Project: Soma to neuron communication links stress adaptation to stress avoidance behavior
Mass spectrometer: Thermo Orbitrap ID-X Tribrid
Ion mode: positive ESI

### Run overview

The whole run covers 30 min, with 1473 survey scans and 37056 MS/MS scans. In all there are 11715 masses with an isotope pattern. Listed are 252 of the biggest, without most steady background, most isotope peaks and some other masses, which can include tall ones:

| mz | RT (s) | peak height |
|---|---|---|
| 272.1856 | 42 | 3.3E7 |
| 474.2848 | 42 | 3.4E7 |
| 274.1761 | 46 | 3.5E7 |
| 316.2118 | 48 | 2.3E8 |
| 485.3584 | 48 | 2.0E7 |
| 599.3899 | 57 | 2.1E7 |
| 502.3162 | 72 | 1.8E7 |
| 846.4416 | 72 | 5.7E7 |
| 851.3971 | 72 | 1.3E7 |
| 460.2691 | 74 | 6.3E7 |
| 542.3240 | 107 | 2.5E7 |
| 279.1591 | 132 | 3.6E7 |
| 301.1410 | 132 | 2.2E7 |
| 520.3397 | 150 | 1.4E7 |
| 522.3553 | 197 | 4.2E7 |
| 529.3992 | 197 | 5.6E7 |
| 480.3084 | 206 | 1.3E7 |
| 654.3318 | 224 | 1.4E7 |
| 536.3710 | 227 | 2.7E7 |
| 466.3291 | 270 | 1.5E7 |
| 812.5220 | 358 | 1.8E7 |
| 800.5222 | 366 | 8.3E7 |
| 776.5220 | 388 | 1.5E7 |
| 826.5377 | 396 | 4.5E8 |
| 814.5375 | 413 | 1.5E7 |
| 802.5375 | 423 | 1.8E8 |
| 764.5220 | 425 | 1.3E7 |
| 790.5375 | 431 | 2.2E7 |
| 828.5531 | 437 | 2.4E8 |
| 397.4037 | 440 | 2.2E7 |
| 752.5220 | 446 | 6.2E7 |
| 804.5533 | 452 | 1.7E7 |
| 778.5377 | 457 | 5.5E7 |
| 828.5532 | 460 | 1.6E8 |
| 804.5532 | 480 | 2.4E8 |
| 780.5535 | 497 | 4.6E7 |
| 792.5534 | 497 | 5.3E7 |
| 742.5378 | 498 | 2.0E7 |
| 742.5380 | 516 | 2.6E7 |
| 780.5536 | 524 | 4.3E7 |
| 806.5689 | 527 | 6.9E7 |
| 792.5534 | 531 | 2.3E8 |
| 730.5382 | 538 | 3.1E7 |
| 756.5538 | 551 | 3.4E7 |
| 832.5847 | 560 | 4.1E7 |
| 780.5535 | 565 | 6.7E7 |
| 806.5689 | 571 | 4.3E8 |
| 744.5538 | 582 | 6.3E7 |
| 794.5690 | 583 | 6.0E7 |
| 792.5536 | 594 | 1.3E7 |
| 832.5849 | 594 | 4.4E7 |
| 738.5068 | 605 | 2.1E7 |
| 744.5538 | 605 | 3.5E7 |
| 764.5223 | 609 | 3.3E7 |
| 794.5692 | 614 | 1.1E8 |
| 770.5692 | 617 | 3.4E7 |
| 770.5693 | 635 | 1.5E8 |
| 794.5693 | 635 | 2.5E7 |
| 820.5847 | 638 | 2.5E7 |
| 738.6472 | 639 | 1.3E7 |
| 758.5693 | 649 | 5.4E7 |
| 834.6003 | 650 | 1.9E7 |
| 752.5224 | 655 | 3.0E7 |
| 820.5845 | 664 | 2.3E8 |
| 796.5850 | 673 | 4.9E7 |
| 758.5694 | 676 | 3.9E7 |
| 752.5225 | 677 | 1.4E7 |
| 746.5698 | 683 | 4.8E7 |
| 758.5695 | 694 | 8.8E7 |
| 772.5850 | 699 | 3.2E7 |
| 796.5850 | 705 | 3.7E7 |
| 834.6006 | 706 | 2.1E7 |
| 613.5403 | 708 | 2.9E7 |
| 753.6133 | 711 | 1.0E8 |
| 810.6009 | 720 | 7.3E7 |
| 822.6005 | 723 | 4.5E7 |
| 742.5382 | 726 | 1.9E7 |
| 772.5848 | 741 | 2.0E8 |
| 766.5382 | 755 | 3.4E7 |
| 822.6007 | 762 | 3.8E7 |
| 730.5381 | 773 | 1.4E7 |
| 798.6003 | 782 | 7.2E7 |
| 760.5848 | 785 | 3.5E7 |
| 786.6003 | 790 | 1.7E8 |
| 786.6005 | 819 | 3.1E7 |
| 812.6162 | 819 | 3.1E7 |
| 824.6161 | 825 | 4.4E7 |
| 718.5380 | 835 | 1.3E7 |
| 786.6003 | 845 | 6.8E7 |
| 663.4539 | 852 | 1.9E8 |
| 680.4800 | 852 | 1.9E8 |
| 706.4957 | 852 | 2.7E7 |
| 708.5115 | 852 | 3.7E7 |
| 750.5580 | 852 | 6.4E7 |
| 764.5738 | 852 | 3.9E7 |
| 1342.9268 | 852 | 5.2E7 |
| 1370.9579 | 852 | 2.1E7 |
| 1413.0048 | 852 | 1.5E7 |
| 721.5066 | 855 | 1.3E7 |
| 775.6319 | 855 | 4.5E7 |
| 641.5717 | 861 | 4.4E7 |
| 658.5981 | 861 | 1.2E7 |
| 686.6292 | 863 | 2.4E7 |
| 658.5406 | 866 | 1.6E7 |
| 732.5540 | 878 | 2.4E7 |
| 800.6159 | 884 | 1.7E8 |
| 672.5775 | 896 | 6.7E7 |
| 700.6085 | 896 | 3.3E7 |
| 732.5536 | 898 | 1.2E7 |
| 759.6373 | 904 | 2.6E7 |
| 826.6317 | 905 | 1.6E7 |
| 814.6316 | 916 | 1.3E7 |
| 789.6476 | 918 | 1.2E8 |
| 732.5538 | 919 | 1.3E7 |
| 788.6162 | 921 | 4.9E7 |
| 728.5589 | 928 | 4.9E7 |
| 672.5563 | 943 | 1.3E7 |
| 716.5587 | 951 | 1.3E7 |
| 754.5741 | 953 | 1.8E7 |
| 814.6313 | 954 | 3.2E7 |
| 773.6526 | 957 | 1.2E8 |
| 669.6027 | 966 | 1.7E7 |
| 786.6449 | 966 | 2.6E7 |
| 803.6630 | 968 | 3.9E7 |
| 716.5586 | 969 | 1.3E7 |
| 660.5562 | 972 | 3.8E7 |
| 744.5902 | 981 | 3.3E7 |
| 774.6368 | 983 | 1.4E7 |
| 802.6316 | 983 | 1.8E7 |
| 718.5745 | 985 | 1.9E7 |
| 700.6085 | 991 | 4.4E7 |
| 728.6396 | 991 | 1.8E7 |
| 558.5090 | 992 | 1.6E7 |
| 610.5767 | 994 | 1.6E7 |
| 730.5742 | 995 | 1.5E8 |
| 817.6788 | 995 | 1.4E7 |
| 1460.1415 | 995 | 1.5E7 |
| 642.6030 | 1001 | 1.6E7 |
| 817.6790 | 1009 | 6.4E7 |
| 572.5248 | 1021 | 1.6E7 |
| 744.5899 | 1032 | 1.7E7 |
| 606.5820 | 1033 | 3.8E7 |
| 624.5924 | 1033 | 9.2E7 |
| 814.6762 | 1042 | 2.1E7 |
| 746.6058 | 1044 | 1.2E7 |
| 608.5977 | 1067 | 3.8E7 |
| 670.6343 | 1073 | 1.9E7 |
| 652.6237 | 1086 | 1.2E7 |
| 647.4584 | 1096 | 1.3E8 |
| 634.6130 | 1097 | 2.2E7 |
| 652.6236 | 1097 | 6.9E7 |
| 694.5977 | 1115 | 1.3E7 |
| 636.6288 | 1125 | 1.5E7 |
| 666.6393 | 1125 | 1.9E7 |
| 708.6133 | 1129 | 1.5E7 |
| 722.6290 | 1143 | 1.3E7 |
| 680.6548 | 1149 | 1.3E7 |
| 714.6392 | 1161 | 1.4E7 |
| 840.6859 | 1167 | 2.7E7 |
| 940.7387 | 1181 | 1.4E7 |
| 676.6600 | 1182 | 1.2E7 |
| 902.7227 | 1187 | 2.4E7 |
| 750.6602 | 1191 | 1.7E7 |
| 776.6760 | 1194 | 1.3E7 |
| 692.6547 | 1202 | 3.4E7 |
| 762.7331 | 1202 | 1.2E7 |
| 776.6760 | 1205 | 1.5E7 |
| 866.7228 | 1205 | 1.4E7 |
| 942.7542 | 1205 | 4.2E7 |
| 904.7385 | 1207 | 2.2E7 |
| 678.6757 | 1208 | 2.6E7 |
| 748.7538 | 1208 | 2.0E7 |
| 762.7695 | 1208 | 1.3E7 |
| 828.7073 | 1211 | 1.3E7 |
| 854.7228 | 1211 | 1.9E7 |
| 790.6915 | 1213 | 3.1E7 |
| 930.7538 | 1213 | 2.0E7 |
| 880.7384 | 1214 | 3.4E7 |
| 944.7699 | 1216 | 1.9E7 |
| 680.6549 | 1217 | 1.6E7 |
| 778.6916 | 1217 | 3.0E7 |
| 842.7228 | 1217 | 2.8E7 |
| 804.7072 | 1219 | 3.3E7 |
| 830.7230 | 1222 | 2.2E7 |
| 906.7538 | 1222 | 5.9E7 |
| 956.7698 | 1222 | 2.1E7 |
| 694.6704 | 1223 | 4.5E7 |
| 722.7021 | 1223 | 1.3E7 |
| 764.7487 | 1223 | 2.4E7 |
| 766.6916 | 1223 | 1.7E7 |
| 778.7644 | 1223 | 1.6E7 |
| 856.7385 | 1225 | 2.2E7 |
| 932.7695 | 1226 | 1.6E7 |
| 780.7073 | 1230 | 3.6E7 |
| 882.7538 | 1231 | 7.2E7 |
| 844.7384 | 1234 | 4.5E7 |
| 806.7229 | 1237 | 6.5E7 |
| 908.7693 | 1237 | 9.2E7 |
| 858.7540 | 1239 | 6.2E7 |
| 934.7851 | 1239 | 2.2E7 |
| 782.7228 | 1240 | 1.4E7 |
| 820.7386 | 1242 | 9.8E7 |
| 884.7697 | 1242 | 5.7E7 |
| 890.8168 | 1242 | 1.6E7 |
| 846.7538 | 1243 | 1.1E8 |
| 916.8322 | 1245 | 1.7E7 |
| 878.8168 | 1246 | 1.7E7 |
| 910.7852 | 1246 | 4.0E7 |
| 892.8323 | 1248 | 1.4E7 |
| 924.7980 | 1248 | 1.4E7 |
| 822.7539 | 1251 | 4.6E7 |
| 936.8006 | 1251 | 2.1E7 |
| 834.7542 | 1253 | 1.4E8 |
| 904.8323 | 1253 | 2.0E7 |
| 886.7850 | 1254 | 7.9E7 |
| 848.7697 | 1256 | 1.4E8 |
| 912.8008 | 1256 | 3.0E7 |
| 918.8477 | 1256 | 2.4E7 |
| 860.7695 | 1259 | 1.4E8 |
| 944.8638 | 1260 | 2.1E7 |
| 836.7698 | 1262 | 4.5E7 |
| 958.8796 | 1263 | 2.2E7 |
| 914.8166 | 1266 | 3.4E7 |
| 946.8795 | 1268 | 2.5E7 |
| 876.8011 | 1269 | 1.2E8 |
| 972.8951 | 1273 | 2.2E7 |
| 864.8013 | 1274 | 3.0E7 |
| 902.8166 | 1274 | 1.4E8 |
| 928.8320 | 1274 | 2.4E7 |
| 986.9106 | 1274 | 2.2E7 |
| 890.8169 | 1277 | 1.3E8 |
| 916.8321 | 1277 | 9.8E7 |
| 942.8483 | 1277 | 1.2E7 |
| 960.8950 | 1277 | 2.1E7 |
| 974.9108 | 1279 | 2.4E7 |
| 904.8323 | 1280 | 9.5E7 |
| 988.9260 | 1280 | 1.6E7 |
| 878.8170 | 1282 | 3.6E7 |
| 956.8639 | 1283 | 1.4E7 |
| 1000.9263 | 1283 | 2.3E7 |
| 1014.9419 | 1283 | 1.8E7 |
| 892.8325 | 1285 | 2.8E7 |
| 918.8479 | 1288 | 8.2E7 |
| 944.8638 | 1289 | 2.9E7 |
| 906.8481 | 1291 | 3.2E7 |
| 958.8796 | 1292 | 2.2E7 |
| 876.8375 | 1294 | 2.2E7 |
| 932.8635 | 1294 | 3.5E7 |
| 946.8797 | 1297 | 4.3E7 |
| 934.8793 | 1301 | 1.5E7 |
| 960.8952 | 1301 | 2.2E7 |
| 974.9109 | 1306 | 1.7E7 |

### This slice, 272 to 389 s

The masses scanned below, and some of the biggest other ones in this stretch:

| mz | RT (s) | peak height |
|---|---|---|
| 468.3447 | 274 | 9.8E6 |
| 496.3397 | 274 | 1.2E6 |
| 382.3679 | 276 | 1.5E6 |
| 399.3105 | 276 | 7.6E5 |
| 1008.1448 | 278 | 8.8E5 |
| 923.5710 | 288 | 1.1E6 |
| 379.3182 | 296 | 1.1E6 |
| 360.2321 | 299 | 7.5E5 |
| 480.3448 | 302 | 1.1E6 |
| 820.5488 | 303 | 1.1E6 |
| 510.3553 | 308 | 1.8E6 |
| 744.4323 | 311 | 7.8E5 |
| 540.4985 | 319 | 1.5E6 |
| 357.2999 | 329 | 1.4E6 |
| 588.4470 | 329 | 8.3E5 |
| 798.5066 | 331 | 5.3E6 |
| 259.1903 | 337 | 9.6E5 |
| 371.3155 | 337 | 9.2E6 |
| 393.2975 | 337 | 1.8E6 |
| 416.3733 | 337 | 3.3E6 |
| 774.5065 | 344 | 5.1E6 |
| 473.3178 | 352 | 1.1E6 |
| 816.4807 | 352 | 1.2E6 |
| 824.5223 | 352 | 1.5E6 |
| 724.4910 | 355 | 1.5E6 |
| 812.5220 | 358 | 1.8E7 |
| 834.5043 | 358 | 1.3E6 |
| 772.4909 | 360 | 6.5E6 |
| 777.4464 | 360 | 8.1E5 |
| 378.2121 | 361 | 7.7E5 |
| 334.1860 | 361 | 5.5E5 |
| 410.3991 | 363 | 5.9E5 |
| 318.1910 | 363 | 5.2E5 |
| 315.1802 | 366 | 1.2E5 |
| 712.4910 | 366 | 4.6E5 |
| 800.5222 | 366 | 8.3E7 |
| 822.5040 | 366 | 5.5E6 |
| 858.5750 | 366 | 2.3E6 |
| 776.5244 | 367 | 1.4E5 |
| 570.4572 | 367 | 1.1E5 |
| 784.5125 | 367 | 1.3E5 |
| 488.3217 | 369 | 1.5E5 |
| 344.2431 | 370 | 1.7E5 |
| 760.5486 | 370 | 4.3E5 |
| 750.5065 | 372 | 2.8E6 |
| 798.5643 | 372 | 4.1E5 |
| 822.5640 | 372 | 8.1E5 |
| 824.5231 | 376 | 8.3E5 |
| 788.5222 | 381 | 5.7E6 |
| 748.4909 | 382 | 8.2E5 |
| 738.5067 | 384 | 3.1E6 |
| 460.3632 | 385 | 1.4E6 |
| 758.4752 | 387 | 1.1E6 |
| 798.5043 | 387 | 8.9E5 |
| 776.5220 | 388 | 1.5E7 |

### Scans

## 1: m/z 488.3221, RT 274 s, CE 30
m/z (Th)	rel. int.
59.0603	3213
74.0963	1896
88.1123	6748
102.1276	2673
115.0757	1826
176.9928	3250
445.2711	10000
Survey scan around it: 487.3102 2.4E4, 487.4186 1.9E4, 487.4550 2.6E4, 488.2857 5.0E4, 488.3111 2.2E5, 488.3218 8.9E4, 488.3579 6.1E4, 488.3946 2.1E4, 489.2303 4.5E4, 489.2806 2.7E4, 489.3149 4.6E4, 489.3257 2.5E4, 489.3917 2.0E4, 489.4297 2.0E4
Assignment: Small ions: 102.1276 C6H16N+, 88.1123 C5H14N+, 74.0963 C4H12N+, 59.0603 C2H7N2+. No formula scored well. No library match. The spectrum may be mixed.

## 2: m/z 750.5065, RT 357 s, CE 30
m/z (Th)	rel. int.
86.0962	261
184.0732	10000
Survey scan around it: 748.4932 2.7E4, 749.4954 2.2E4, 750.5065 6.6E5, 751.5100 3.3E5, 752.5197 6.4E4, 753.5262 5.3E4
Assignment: phosphatidylcholine; PC 34:6; C42H72NO8P; [M+H]+.
Peaks: 184.0732: C5H15NO4P+

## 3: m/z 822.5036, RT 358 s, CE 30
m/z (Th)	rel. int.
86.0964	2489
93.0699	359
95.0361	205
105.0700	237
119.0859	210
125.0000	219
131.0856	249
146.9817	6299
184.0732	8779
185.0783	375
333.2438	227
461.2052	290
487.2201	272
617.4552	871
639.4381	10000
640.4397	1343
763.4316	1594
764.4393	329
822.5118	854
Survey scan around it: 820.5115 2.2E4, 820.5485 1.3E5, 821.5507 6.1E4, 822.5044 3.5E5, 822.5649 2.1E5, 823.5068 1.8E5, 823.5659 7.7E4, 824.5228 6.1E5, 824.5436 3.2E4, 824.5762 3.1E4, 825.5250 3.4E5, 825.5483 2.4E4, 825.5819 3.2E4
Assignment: C46H74NNaO8P+; most likely C46H74NO8P as [M+Na]+. No structure assigned. Likely class: Glycerophospholipids.
Peaks: 822.5118: precursor; 763.4316: C43H65NaO8P+; 617.4552: C41H61O4+; 146.9817: C2H5NaO4P+; 86.0964: C5H12N+

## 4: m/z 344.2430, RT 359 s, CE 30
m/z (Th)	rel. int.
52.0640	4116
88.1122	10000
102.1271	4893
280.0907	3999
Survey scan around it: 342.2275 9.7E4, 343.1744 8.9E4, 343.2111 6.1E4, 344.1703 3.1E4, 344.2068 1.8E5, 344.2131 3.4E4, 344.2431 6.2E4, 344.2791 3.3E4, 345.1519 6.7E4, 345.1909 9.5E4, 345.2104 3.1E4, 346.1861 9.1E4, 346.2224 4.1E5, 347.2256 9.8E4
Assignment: The ion is C18H34NO5+.
Peaks: 102.1271: C6H16N+; 88.1122: C5H14N+

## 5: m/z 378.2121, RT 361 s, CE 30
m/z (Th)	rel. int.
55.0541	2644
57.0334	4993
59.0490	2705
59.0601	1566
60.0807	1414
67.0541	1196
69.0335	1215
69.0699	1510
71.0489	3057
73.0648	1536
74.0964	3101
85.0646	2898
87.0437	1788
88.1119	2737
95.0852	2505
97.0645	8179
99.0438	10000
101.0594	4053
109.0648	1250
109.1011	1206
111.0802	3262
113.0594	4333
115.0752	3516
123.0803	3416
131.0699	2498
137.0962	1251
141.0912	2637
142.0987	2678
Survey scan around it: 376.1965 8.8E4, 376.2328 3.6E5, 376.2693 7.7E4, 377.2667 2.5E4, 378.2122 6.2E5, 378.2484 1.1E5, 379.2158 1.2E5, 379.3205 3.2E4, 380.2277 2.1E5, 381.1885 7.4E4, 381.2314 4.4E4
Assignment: The ion is C17H32NO8+.
Peaks: 141.0912: C8H13O2+; 137.0962: C9H13O+; 131.0699: C6H11O3+; 123.0803: C8H11O+; 115.0752: C6H11O2+; 113.0594: C6H9O2+; 111.0802: C7H11O+; 109.1011: C8H13+; 109.0648: C7H9O+; 101.0594: C5H9O2+; 99.0438: C5H7O2+; 97.0645: C6H9O+; 95.0852: C7H11+; 87.0437: C4H7O2+; 85.0646: C5H9O+; 73.0648: C4H9O+; 71.0489: C4H7O+; 69.0699: C5H9+; 69.0335: C4H5O+; 67.0541: C5H7+; 59.0490: C3H7O+; 57.0334: C3H5O+; 55.0541: C4H7+

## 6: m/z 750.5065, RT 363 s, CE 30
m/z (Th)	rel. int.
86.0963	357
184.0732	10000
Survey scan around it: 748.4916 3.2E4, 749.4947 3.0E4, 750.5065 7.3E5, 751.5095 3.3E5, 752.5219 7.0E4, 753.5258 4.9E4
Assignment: C42H73NO8P+; most likely C42H72NO8P as [M+H]+. No structure assigned. Likely class: Glycerophospholipids.
Peaks: 184.0732: C5H15NO4P+

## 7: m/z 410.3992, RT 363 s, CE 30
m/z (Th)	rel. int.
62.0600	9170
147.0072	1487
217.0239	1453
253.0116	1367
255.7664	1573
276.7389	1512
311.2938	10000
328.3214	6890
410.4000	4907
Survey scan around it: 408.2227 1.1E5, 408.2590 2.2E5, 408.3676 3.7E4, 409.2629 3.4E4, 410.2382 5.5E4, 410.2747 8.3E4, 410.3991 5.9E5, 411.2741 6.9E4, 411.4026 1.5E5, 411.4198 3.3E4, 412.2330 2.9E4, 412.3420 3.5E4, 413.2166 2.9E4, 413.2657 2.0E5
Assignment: [M+H]+ of NAE 24:1, C26H51NO2 (rule-based lipid annotation).
Peaks: 410.4000: precursor; 328.3214: C20H42NO2+; 311.2938: C20H39O2+; 62.0600: C2H8NO+

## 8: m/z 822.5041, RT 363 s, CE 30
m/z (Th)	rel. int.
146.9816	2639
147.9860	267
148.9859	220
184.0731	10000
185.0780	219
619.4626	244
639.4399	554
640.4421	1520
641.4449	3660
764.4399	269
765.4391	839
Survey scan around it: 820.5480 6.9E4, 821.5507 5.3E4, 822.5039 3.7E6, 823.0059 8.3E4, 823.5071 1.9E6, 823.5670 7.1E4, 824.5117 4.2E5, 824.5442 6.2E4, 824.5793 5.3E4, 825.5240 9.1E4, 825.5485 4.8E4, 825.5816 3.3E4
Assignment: The ion is C46H74NNaO8P+. Likely class: Glycerophospholipids. This ion alone may not settle the call.
Peaks: 639.4399: C43H59O4+; 146.9816: C2H5NaO4P+

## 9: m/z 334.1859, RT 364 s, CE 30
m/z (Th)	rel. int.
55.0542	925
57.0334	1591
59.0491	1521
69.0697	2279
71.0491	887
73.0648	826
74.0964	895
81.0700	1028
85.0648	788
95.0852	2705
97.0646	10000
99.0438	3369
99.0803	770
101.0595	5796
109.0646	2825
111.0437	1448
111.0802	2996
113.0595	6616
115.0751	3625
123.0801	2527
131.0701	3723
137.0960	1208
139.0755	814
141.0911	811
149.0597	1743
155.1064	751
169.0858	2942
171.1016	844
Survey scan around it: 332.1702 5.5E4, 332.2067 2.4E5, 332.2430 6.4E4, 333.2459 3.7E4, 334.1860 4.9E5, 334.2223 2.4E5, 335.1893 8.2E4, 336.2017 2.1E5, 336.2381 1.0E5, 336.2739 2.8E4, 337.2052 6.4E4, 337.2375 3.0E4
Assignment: The ion is C15H28NO7+.
Peaks: 171.1016: C9H15O3+; 169.0858: C9H13O3+; 155.1064: C9H15O2+; 149.0597: C9H9O2+; 141.0911: C8H13O2+; 139.0755: C8H11O2+; 137.0960: C9H13O+; 131.0701: C6H11O3+; 123.0801: C8H11O+; 115.0751: C6H11O2+; 113.0595: C6H9O2+; 111.0802: C7H11O+; 111.0437: C6H7O2+; 109.0646: C7H9O+; 101.0595: C5H9O2+; 99.0803: C6H11O+; 99.0438: C5H7O2+; 97.0646: C6H9O+; 95.0852: C7H11+; 85.0648: C5H9O+; 81.0700: C6H9+; 73.0648: C4H9O+; 71.0491: C4H7O+; 69.0697: C5H9+; 59.0491: C3H7O+; 57.0334: C3H5O+; 55.0542: C4H7+

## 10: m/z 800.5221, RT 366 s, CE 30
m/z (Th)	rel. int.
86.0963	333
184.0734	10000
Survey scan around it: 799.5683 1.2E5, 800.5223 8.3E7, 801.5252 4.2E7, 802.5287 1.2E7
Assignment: Comes out with scan 3, and the two masses fit one molecule, C46H74NO8P, as [M+Na]+ there and [M+H]+ here. The ion is then C46H75NO8P+.
Peaks: 184.0734: C5H15NO4P+

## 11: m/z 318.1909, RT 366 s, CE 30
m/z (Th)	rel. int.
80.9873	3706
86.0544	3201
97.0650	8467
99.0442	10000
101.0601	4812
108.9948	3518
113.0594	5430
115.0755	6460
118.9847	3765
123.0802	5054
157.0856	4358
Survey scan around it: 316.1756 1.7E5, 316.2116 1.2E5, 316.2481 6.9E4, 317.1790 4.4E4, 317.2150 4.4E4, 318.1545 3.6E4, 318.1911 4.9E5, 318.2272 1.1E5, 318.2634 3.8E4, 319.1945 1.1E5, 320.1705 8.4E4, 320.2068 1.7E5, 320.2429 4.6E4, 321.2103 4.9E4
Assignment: Tentative composition C15H28NO6+.
Peaks: 157.0856: C8H13O3+; 123.0802: C8H11O+; 115.0755: C6H11O2+; 113.0594: C6H9O2+; 101.0601: C5H9O2+; 99.0442: C5H7O2+; 97.0650: C6H9O+

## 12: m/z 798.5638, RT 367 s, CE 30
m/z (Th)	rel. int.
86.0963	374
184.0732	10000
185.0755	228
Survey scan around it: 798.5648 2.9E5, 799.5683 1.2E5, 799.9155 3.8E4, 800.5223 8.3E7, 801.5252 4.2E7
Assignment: Lipid PC 36:4;O (C44H80NO9P, [M+H]+); chains and positions are not fixed.
Peaks: 184.0732: C5H15NO4P+

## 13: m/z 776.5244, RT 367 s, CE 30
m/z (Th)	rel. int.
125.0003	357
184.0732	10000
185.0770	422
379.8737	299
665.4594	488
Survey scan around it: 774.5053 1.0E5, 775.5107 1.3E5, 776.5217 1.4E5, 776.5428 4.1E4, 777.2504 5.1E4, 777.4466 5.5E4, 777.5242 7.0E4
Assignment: Level 3: PC 36:7 | C44H74NO8P | [M+H]+.
Peaks: 184.0732: C5H15NO4P+

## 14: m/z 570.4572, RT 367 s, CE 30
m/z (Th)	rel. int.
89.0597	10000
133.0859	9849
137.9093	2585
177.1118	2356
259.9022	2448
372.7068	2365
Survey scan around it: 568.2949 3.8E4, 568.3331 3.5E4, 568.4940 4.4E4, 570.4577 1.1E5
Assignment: C29H64NO9+; most likely C29H60O9 as [M+NH4]+. No structure assigned. Likely class: Organooxygen compounds.
Peaks: 177.1118: C8H17O4+; 133.0859: C6H13O3+; 89.0597: C4H9O2+
Ranked candidates for C29H60O9 [M+NH4]+: CCCCCCCCCCCC(C)OCCOCCOCCOCCOCCOCCOCCOCCO 26%; CCCCCCCCCCCCCOCCOCCOCCOCCOCCOCCOCCOCCO 14%; CCCCCCCCCCC(CC)OCCOCCOCCOCCOCCOCCOCCOCCO (in silico) 4%; CCCCCCC(CCCCCC)OCCOCCOCCOCCOCCOCCOCCOCCO (in silico) 3%; something else 53%

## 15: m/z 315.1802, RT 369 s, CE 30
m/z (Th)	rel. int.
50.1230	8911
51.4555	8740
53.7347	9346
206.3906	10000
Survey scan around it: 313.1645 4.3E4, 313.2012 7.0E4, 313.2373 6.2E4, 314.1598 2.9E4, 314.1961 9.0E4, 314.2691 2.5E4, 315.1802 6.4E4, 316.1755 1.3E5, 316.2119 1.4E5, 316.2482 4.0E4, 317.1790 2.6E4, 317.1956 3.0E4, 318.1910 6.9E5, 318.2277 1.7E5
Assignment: Tentative composition C16H27O6+. This ion alone may not settle the call. Some main peaks are unassigned, so the spectrum may be mixed.

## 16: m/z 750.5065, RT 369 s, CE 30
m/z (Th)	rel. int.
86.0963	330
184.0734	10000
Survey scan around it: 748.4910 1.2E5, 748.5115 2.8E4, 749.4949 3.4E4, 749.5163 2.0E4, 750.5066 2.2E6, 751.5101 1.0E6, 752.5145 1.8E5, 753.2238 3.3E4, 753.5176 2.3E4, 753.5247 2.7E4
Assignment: C42H73NO8P+; most likely C42H72NO8P as [M+H]+. No structure assigned. Likely class: Glycerophospholipids.
Peaks: 184.0734: C5H15NO4P+

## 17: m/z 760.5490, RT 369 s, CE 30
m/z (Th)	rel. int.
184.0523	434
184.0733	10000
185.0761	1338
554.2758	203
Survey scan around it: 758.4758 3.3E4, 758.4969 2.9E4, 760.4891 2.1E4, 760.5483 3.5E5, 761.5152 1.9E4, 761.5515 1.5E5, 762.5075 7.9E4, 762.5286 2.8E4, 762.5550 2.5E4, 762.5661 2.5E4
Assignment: C41H79NO9P+; most likely C41H78NO9P as [M+H]+. No structure assigned. Likely class: Glycerophospholipids.
Peaks: 184.0733: C5H15NO4P+

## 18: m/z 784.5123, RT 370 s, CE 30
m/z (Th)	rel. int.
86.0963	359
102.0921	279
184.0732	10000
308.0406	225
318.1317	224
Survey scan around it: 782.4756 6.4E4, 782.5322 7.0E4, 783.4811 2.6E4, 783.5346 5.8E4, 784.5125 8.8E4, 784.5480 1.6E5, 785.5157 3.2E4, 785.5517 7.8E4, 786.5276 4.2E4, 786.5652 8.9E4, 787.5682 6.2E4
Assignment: The ion is C42H75NO10P+. Likely class: Glycerophospholipids.
Peaks: 184.0732: C5H15NO4P+

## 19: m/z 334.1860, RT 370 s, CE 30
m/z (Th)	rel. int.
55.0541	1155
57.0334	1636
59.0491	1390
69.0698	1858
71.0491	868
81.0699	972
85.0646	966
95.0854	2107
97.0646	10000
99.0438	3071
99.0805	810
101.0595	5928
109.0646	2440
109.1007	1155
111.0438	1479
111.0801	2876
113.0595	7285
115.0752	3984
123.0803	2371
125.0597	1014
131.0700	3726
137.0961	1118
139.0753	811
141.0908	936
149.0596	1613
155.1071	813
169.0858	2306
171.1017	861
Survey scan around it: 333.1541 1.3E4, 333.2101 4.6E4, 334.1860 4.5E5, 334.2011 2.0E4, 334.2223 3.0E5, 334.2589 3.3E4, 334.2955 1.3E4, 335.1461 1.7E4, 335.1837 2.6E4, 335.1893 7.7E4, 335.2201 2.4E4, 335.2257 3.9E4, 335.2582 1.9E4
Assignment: The ion is C15H28NO7+.
Peaks: 171.1017: C9H15O3+; 169.0858: C9H13O3+; 155.1071: C9H15O2+; 149.0596: C9H9O2+; 141.0908: C8H13O2+; 139.0753: C8H11O2+; 137.0961: C9H13O+; 131.0700: C6H11O3+; 125.0597: C7H9O2+; 123.0803: C8H11O+; 115.0752: C6H11O2+; 113.0595: C6H9O2+; 111.0801: C7H11O+; 111.0438: C6H7O2+; 109.1007: C8H13+; 109.0646: C7H9O+; 101.0595: C5H9O2+; 99.0805: C6H11O+; 99.0438: C5H7O2+; 97.0646: C6H9O+; 95.0854: C7H11+; 85.0646: C5H9O+; 81.0699: C6H9+; 71.0491: C4H7O+; 69.0698: C5H9+; 59.0491: C3H7O+; 57.0334: C3H5O+; 55.0541: C4H7+

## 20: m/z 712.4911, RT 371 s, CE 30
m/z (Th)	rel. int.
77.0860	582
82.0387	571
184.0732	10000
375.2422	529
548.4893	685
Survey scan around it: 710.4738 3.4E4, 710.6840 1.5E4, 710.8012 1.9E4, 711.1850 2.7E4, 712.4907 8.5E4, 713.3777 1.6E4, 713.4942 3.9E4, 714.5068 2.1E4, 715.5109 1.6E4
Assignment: The ion is C39H71NO8P+. Likely class: Glycerophospholipids.
Peaks: 184.0732: C5H15NO4P+

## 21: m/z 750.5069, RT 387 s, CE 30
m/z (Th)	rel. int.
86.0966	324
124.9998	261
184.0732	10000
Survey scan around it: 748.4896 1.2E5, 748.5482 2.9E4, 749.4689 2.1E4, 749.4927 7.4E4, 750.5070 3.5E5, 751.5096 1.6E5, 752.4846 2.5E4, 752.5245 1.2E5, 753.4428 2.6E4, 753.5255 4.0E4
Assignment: [M+H]+ of PC 34:6, C42H72NO8P (rule-based lipid annotation). Sum composition; the individual chains are not resolved.
Peaks: 184.0732: C5H15NO4P+

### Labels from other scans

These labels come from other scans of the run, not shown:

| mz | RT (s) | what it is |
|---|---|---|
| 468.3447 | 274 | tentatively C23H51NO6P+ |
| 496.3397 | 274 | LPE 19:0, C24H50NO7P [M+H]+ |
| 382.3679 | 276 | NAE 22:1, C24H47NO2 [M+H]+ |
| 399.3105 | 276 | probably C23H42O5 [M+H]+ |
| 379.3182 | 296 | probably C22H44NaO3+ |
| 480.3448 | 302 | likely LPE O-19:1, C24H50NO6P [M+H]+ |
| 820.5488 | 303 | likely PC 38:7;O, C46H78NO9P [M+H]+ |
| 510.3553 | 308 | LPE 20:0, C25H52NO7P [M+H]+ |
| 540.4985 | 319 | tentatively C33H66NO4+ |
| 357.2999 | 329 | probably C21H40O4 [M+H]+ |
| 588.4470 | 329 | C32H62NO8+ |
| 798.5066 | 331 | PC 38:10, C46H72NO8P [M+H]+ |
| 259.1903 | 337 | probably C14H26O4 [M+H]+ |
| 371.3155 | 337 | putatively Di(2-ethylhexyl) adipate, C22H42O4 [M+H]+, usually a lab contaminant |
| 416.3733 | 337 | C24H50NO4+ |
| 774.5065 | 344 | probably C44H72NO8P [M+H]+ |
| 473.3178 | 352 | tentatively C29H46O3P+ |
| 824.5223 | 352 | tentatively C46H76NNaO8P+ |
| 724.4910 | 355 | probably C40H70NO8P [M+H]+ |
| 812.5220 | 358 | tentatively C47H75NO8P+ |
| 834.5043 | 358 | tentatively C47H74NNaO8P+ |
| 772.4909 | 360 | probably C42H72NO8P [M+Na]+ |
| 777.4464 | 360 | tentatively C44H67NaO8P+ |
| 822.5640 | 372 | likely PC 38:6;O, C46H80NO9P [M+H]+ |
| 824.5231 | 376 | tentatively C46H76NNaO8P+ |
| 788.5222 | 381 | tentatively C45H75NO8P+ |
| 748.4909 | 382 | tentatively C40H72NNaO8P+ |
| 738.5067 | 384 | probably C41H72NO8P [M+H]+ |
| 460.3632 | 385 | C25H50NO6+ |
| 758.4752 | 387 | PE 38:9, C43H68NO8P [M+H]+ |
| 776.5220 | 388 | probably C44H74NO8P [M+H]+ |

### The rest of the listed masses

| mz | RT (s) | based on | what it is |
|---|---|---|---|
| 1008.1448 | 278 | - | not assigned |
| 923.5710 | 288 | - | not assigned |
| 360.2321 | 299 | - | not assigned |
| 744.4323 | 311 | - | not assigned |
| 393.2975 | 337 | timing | probably [M+Na]+ of the molecule that gives 371.3155 (putatively Di(2-ethylhexyl) adipate), usually a lab contaminant |
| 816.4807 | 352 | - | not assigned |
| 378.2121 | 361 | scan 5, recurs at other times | C17H32NO8+ (perhaps background, or a peak's tail) |
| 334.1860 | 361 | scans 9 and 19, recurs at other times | C15H28NO7+ (perhaps background, or a peak's tail) |
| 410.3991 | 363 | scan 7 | NAE 24:1, C26H51NO2 [M+H]+ |
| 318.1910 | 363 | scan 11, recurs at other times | tentatively C15H28NO6+ (perhaps background, or a peak's tail) |
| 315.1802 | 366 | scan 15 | tentatively C16H27O6+ (the spectrum may be mixed) |
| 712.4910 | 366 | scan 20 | C39H71NO8P+ |
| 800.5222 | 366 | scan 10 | probably C46H74NO8P [M+H]+ |
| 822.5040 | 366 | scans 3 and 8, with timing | probably [M+Na]+ of the molecule that gives 800.5222 (C46H74NO8P) |
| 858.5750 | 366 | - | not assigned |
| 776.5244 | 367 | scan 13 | PC 36:7, C44H74NO8P [M+H]+ |
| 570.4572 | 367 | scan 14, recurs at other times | probably C29H60O9 [M+NH4]+ (perhaps background, or a peak's tail) |
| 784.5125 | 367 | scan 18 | C42H75NO10P+ |
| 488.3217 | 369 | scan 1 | not assigned |
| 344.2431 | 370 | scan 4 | C18H34NO5+ |
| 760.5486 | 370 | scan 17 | probably C41H78NO9P [M+H]+ |
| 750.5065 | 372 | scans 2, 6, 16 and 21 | PC 34:6, C42H72NO8P [M+H]+ |
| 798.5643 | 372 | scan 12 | PC 36:4;O, C44H80NO9P [M+H]+ |
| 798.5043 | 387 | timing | probably [M+Na]+ of the molecule that gives 776.5220 (C44H74NO8P) |

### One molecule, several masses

- At 337 s, 2 masses probably come from one molecule, putatively Di(2-ethylhexyl) adipate (C22H42O4), usually a lab contaminant: 371.3155 [M+H]+ and 393.2975 [M+Na]+.
- At 366 s, 2 masses probably come from one molecule, C46H74NO8P: 800.5222 [M+H]+ and 822.5040 [M+Na]+.
- At 388 s, 2 masses probably come from one molecule, C44H74NO8P: 776.5220 [M+H]+ and 798.5043 [M+Na]+.